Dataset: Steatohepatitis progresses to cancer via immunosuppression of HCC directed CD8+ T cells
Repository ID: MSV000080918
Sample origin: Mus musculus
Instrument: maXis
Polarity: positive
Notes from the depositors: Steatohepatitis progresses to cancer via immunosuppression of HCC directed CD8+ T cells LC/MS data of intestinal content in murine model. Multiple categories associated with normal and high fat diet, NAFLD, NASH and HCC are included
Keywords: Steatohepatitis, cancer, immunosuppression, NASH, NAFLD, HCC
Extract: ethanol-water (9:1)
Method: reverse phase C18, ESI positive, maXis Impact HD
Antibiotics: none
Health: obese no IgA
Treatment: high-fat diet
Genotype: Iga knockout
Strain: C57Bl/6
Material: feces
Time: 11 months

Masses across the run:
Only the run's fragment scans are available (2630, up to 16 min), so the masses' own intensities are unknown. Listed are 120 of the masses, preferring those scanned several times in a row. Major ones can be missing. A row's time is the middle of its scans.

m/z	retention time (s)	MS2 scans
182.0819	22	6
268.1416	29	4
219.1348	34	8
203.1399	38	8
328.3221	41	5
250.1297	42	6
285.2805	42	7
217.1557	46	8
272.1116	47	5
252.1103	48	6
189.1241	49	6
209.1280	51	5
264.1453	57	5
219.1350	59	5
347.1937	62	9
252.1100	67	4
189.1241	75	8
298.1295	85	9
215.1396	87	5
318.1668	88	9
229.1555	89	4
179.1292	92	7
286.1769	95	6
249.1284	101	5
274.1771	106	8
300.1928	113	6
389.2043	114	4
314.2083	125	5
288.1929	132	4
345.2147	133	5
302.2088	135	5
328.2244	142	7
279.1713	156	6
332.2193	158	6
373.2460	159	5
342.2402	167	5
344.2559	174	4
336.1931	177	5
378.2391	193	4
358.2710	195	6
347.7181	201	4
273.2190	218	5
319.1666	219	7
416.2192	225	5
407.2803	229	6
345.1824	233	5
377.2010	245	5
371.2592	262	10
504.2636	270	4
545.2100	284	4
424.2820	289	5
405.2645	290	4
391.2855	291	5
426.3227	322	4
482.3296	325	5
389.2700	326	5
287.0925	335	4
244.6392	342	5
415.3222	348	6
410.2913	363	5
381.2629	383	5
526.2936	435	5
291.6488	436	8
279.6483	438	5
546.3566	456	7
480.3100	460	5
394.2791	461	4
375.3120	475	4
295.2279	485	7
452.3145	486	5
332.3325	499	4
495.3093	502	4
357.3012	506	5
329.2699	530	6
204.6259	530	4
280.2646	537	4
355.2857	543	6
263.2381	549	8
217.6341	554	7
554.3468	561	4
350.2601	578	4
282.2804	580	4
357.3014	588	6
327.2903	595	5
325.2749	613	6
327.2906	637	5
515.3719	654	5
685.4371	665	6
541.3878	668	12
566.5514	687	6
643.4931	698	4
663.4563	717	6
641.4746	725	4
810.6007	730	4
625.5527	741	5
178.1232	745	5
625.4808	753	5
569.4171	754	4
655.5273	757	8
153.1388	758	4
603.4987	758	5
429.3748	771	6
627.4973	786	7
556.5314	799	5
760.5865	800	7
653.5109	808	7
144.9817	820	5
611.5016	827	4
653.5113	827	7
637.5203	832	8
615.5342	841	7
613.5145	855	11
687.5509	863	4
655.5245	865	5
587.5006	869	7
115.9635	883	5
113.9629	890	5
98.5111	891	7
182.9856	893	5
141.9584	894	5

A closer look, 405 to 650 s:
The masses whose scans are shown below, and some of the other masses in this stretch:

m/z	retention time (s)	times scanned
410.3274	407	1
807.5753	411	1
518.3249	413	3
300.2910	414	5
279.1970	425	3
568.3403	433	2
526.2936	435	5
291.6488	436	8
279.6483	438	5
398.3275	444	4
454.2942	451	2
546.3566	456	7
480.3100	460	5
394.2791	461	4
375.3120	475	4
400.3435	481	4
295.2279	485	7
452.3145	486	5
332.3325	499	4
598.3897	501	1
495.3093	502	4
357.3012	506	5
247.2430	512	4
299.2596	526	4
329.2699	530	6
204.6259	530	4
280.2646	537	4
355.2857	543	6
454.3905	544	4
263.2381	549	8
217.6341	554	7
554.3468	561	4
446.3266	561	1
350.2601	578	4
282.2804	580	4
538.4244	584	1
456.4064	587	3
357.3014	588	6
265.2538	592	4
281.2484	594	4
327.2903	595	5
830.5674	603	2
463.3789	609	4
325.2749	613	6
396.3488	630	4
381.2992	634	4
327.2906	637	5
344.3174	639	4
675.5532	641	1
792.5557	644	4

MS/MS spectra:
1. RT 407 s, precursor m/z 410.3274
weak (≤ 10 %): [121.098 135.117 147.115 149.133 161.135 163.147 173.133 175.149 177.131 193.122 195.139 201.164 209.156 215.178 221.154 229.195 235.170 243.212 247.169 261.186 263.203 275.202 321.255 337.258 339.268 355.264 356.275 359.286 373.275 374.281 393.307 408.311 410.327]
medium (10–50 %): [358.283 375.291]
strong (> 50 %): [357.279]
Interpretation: [M+NH4]+ of C24H40O4; probably ChenoDeoxyCholic acid, CC(CCC(=O)O)C1CCC2C3C(O)CC4CC(O)CCC4(C)C3CCC12C or a near isomer. Confidence 0.84. Likely class: Steroids and steroid derivatives.
Assigned peaks:
- m/z 410.327 precursor
- m/z 375.291 C24H39O3+ (loss of H2O + NH3)
- m/z 357.279 C24H37O2+ (loss of 2 H2O + NH3)
- m/z 339.268 C24H35O+
- m/z 215.178 C16H23+

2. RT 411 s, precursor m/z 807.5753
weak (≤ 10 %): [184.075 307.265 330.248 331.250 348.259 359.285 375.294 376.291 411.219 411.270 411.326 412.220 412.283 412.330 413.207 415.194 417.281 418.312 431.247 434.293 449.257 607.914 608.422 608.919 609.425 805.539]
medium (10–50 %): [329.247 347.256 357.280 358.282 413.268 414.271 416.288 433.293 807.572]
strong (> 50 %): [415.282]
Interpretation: Elutes with scan 1, and together they fit one molecule, C24H40O4, as [M+NH4]+ there and [2M+Na]+ here. That would make the ion C48H80NaO8+.
Assigned peaks:
- m/z 807.572 precursor
- m/z 411.219 C25H31O5+
- m/z 357.280 C24H37O2+

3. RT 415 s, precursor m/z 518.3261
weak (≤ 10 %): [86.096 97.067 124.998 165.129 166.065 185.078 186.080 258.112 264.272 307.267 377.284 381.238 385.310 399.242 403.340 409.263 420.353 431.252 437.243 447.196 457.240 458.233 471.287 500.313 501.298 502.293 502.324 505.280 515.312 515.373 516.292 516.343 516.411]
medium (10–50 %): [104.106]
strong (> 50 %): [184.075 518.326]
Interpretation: lysophosphatidylcholine; LPC 18:3; C26H48NO7P; [M+H]+. The chain is known only by its carbons and double bonds.
Assigned peaks:
- m/z 518.326 precursor
- m/z 501.298 C26H46O7P+ (loss of NH3)
- m/z 500.313 C26H47NO6P+ (loss of H2O)
- m/z 381.238 C18H38O6P+ (loss of C8H11NO)
- m/z 184.075 C12H10NO+
- m/z 104.106 C5H14NO+

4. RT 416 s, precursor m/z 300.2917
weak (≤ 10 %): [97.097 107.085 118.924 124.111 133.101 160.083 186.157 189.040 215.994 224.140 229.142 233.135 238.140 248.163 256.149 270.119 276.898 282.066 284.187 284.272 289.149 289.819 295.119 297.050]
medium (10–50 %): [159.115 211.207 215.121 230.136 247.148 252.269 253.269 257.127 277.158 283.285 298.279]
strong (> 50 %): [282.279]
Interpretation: The ion is C18H38NO2+. Confidence 0.99.
Assigned peaks:
- m/z 282.279 C18H36NO+ (loss of H2O)
- m/z 252.269 C17H34N+ (loss of CH4O2)
- m/z 133.101 C10H13+
- m/z 124.111 C8H14N+
- m/z 107.085 C8H11+

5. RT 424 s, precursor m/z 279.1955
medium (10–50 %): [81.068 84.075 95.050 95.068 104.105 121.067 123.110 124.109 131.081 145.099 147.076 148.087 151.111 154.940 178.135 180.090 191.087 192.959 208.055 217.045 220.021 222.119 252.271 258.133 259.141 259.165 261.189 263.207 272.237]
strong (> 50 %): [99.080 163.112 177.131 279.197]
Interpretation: The ion is C17H27O3+. Much of the strong signal is not assigned to this ion.

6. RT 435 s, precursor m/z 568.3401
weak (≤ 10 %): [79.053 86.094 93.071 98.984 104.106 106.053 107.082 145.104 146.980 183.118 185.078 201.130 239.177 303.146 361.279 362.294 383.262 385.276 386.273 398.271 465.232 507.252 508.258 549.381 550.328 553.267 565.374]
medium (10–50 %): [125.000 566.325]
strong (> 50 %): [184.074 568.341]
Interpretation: The ion is C30H51NO7P+. Confidence 0.99. Likely class: Glycerophospholipids.
Assigned peaks:
- m/z 568.341 precursor
- m/z 184.074 C5H15NO4P+
- m/z 125.000 C2H6O4P+

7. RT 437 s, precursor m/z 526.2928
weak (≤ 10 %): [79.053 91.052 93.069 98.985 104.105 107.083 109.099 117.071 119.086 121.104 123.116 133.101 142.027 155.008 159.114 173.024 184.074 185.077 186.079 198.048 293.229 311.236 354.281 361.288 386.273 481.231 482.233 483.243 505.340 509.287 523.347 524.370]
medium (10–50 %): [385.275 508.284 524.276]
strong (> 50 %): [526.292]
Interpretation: The ion is C27H45NO7P+. Confidence 1.00. Likely class: Glycerophospholipids.
Assigned peaks:
- m/z 526.292 precursor
- m/z 508.284 C27H43NO6P+ (loss of H2O)
- m/z 481.231 C25H38O7P+ (loss of C2H7N)
- m/z 385.275 C25H37O3+ (loss of C2H8NO4P)
- m/z 311.236 C22H31O+
- m/z 184.074 C5H15NO4P+
- m/z 142.027 C2H9NO4P+
- m/z 133.101 C10H13+
- m/z 123.116 C9H15+
- m/z 119.086 C9H11+
- m/z 93.069 C7H9+

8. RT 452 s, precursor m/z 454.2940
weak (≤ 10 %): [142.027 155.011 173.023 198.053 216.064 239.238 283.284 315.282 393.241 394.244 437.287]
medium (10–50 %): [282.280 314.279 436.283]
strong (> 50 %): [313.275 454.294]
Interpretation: [M+H]+ of LPE 16:0, C21H44NO7P (rule-based lipid annotation). Branching and the place of the chain on the backbone are not determined.
Assigned peaks:
- m/z 454.294 precursor
- m/z 436.283 C21H43NO6P+ (loss of H2O)
- m/z 393.241 C19H38O6P+ (loss of C2H7NO)
- m/z 313.275 C19H37O3+ (loss of C2H8NO4P)
- m/z 282.280 C18H36NO+ (loss of C3H9O6P)
- m/z 216.064 C5H15NO6P+

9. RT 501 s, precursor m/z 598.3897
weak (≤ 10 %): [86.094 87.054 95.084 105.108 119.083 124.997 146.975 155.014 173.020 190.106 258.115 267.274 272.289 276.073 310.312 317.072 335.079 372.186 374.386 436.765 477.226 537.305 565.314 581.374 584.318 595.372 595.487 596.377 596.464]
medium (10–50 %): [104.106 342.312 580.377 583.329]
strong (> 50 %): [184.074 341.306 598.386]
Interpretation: [M+H]+ of LPC 24:5, C32H56NO7P (rule-based lipid annotation).
Assigned peaks:
- m/z 598.386 precursor
- m/z 580.377 C32H55NO6P+ (loss of H2O)
- m/z 341.306 C21H41O3+

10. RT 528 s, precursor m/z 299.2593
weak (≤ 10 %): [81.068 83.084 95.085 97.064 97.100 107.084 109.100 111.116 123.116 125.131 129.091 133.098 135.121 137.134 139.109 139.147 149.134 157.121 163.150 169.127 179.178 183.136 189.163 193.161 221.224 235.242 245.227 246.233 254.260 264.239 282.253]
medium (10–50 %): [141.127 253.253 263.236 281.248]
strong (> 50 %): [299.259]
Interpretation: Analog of FA 18:2; mass difference +18.0106, +H2O. That gives C18H35O3+. The link is tentative.
Assigned peaks:
- m/z 299.259 precursor
- m/z 281.248 C18H33O2+ (loss of H2O)
- m/z 263.236 C18H31O+ (loss of 2 H2O)
- m/z 245.227 C18H29+ (loss of 3 H2O)
- m/z 141.127 C9H17O+ (loss of C9H18O2)
- m/z 139.147 C10H19+ (loss of C8H16O3)
- m/z 129.091 C7H13O2+ (loss of C11H22O)
- m/z 111.116 C8H15+ (loss of C10H20O3)
- m/z 109.100 C8H13+ (loss of C10H22O3)
- m/z 97.100 C7H13+
- m/z 95.085 C7H11+

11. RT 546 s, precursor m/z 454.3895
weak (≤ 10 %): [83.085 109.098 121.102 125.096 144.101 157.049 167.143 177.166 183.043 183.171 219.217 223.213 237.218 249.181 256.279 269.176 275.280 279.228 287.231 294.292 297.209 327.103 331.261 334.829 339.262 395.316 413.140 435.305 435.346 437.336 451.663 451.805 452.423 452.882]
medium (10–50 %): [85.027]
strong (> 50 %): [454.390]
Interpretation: Level 3: CAR 20:1 | C27H51NO4 | [M+H]+.
Assigned peaks:
- m/z 454.390 precursor
- m/z 395.316 C24H43O4+ (loss of C3H9N)
- m/z 167.143 C11H19O+
- m/z 144.101 C7H14NO2+
- m/z 125.096 C8H13O+
- m/z 121.102 C9H13+
- m/z 83.085 C6H11+

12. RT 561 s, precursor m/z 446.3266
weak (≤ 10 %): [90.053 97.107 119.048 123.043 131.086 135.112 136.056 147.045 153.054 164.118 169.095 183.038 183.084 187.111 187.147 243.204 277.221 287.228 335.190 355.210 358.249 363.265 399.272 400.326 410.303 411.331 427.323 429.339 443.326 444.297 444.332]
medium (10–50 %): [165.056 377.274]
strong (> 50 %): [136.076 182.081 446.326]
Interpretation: The ion is C27H44NO4+. Confidence 0.99. Likely class: Carboxylic acids and derivatives.
Assigned peaks:
- m/z 446.326 precursor
- m/z 410.303 C27H40NO2+ (loss of 2 H2O)
- m/z 363.265 C26H35O+
- m/z 187.147 C14H19+
- m/z 187.111 C13H15O+
- m/z 182.081 C9H12NO3+
- m/z 153.054 C8H9O3+
- m/z 147.045 C9H7O2+
- m/z 136.076 C8H10NO+
- m/z 131.086 C10H11+
- m/z 123.043 C7H7O2+
- m/z 119.048 C8H7O+

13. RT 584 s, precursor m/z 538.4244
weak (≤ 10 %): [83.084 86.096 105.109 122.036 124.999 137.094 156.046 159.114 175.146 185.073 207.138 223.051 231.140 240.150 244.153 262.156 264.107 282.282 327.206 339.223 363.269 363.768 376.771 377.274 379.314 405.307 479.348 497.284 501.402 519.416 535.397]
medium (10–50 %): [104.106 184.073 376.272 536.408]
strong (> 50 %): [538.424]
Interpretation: C28H61NO6P+; most likely C28H60NO6P as [M+H]+. No structure assigned. Confidence 0.97.
Assigned peaks:
- m/z 538.424 precursor
- m/z 262.156 C12H25NO3P+
- m/z 184.073 C5H15NO4P+
- m/z 124.999 C2H6O4P+
- m/z 104.106 C5H14NO+

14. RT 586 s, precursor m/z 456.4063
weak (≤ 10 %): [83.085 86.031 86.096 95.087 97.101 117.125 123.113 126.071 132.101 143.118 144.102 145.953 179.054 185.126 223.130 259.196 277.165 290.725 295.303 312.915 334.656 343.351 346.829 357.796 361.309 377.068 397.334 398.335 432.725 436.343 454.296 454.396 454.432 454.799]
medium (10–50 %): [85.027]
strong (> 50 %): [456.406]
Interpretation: CAR 20:0, C27H53NO4, [M+H]+; acylcarnitine by its class-specific fragments.
Assigned peaks:
- m/z 456.406 precursor
- m/z 144.102 C7H14NO2+
- m/z 132.101 C6H14NO2+
- m/z 83.085 C6H11+

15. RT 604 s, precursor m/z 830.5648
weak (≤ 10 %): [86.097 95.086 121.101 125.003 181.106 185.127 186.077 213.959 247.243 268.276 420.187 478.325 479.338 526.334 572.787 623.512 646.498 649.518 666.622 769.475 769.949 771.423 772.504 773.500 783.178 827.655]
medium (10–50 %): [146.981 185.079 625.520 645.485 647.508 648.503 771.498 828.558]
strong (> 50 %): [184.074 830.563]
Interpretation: The ion is C46H82NNaO8P+. Confidence 0.94. Likely class: Glycerophospholipids.
Assigned peaks:
- m/z 830.563 precursor
- m/z 666.622 C45H80NO2+ (loss of CH2NaO6P)
- m/z 625.520 C41H69O4+
- m/z 478.325 C22H50NNaO6P+
- m/z 247.243 C18H31+
- m/z 181.106 C7H17O5+
- m/z 146.981 C2H5NaO4P+
- m/z 121.101 C9H13+
- m/z 95.086 C7H11+
- m/z 86.097 C5H12N+

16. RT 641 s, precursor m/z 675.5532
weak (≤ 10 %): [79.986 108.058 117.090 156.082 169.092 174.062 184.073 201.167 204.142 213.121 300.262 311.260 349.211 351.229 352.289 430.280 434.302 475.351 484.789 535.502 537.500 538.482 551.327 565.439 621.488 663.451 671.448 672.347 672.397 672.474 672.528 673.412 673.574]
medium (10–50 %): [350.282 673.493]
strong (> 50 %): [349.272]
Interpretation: C40H76NaO6+; most likely C20H38O3 as [2M+Na]+. No structure assigned. This ion alone may not settle the call. Confidence 0.90.
Assigned peaks:
- m/z 350.282 C22H38O3+•

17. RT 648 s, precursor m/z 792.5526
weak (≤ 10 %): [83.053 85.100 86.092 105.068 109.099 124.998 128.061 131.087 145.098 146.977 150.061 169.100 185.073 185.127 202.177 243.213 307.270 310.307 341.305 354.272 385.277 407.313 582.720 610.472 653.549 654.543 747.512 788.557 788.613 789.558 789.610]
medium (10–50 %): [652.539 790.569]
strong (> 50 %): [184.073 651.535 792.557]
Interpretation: The ion is C45H79NO8P+. Confidence 1.00. Likely class: Glycerophospholipids.
Assigned peaks:
- m/z 792.557 precursor
- m/z 653.549 C43H73O4+ (loss of C2H6NO4P)
- m/z 651.535 C43H71O4+ (loss of C2H8NO4P)
- m/z 341.305 C21H41O3+
- m/z 184.073 C5H15NO4P+

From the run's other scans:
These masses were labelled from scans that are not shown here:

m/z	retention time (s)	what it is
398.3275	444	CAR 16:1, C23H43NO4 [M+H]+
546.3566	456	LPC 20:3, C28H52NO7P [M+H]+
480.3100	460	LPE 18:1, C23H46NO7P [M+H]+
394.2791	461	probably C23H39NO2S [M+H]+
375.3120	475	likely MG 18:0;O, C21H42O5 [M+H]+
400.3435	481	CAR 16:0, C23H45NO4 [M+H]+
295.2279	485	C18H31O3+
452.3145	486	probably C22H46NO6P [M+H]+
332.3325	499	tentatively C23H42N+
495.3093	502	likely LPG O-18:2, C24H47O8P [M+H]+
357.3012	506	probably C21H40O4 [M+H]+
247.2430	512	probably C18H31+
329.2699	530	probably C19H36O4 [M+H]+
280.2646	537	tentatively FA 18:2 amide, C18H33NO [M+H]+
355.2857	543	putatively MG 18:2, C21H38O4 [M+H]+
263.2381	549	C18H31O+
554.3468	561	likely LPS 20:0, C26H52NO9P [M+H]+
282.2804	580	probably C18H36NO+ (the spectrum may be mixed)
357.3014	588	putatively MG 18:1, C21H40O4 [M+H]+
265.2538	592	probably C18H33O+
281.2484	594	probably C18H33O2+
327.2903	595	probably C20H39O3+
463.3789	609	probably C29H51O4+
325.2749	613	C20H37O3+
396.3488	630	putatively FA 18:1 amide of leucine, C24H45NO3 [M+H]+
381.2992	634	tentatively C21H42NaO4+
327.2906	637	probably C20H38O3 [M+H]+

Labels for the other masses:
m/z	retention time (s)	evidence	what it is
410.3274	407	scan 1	likely ChenoDeoxyCholic acid or an isomer, C24H40O4 [M+NH4]+
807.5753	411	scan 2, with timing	probably [2M+Na]+ of the molecule that gives 410.3274 (likely ChenoDeoxyCholic acid or an isomer)
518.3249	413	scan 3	LPC 18:3, C26H48NO7P [M+H]+
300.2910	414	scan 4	C18H38NO2+
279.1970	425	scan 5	probably C17H27O3+ (the spectrum may be mixed)
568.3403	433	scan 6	C30H51NO7P+
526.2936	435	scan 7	C27H45NO7P+
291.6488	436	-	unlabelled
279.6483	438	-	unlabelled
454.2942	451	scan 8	LPE 16:0, C21H44NO7P [M+H]+
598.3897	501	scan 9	LPC 24:5, C32H56NO7P [M+H]+
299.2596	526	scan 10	C18H35O3+
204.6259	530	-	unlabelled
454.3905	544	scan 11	CAR 20:1, C27H51NO4 [M+H]+
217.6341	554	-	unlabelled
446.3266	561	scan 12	C27H44NO4+
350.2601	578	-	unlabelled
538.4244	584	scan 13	probably C28H60NO6P [M+H]+
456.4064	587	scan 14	CAR 20:0, C27H53NO4 [M+H]+
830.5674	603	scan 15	C46H82NNaO8P+
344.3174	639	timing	probably [M+NH4]+ of the molecule that gives 327.2906 (C20H38O3)
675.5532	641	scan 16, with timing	probably [2M+Na]+ of the molecule that gives 327.2906 (C20H38O3)
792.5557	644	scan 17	C45H79NO8P+

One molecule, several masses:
- At 407 s, 2 masses probably come from one molecule, likely ChenoDeoxyCholic acid or an isomer (C24H40O4): 410.3274 [M+NH4]+ and 807.5753 [2M+Na]+.
- At 637 s, 3 masses probably come from one molecule, C20H38O3: 327.2906 [M+H]+, 344.3174 [M+NH4]+ and 675.5532 [2M+Na]+.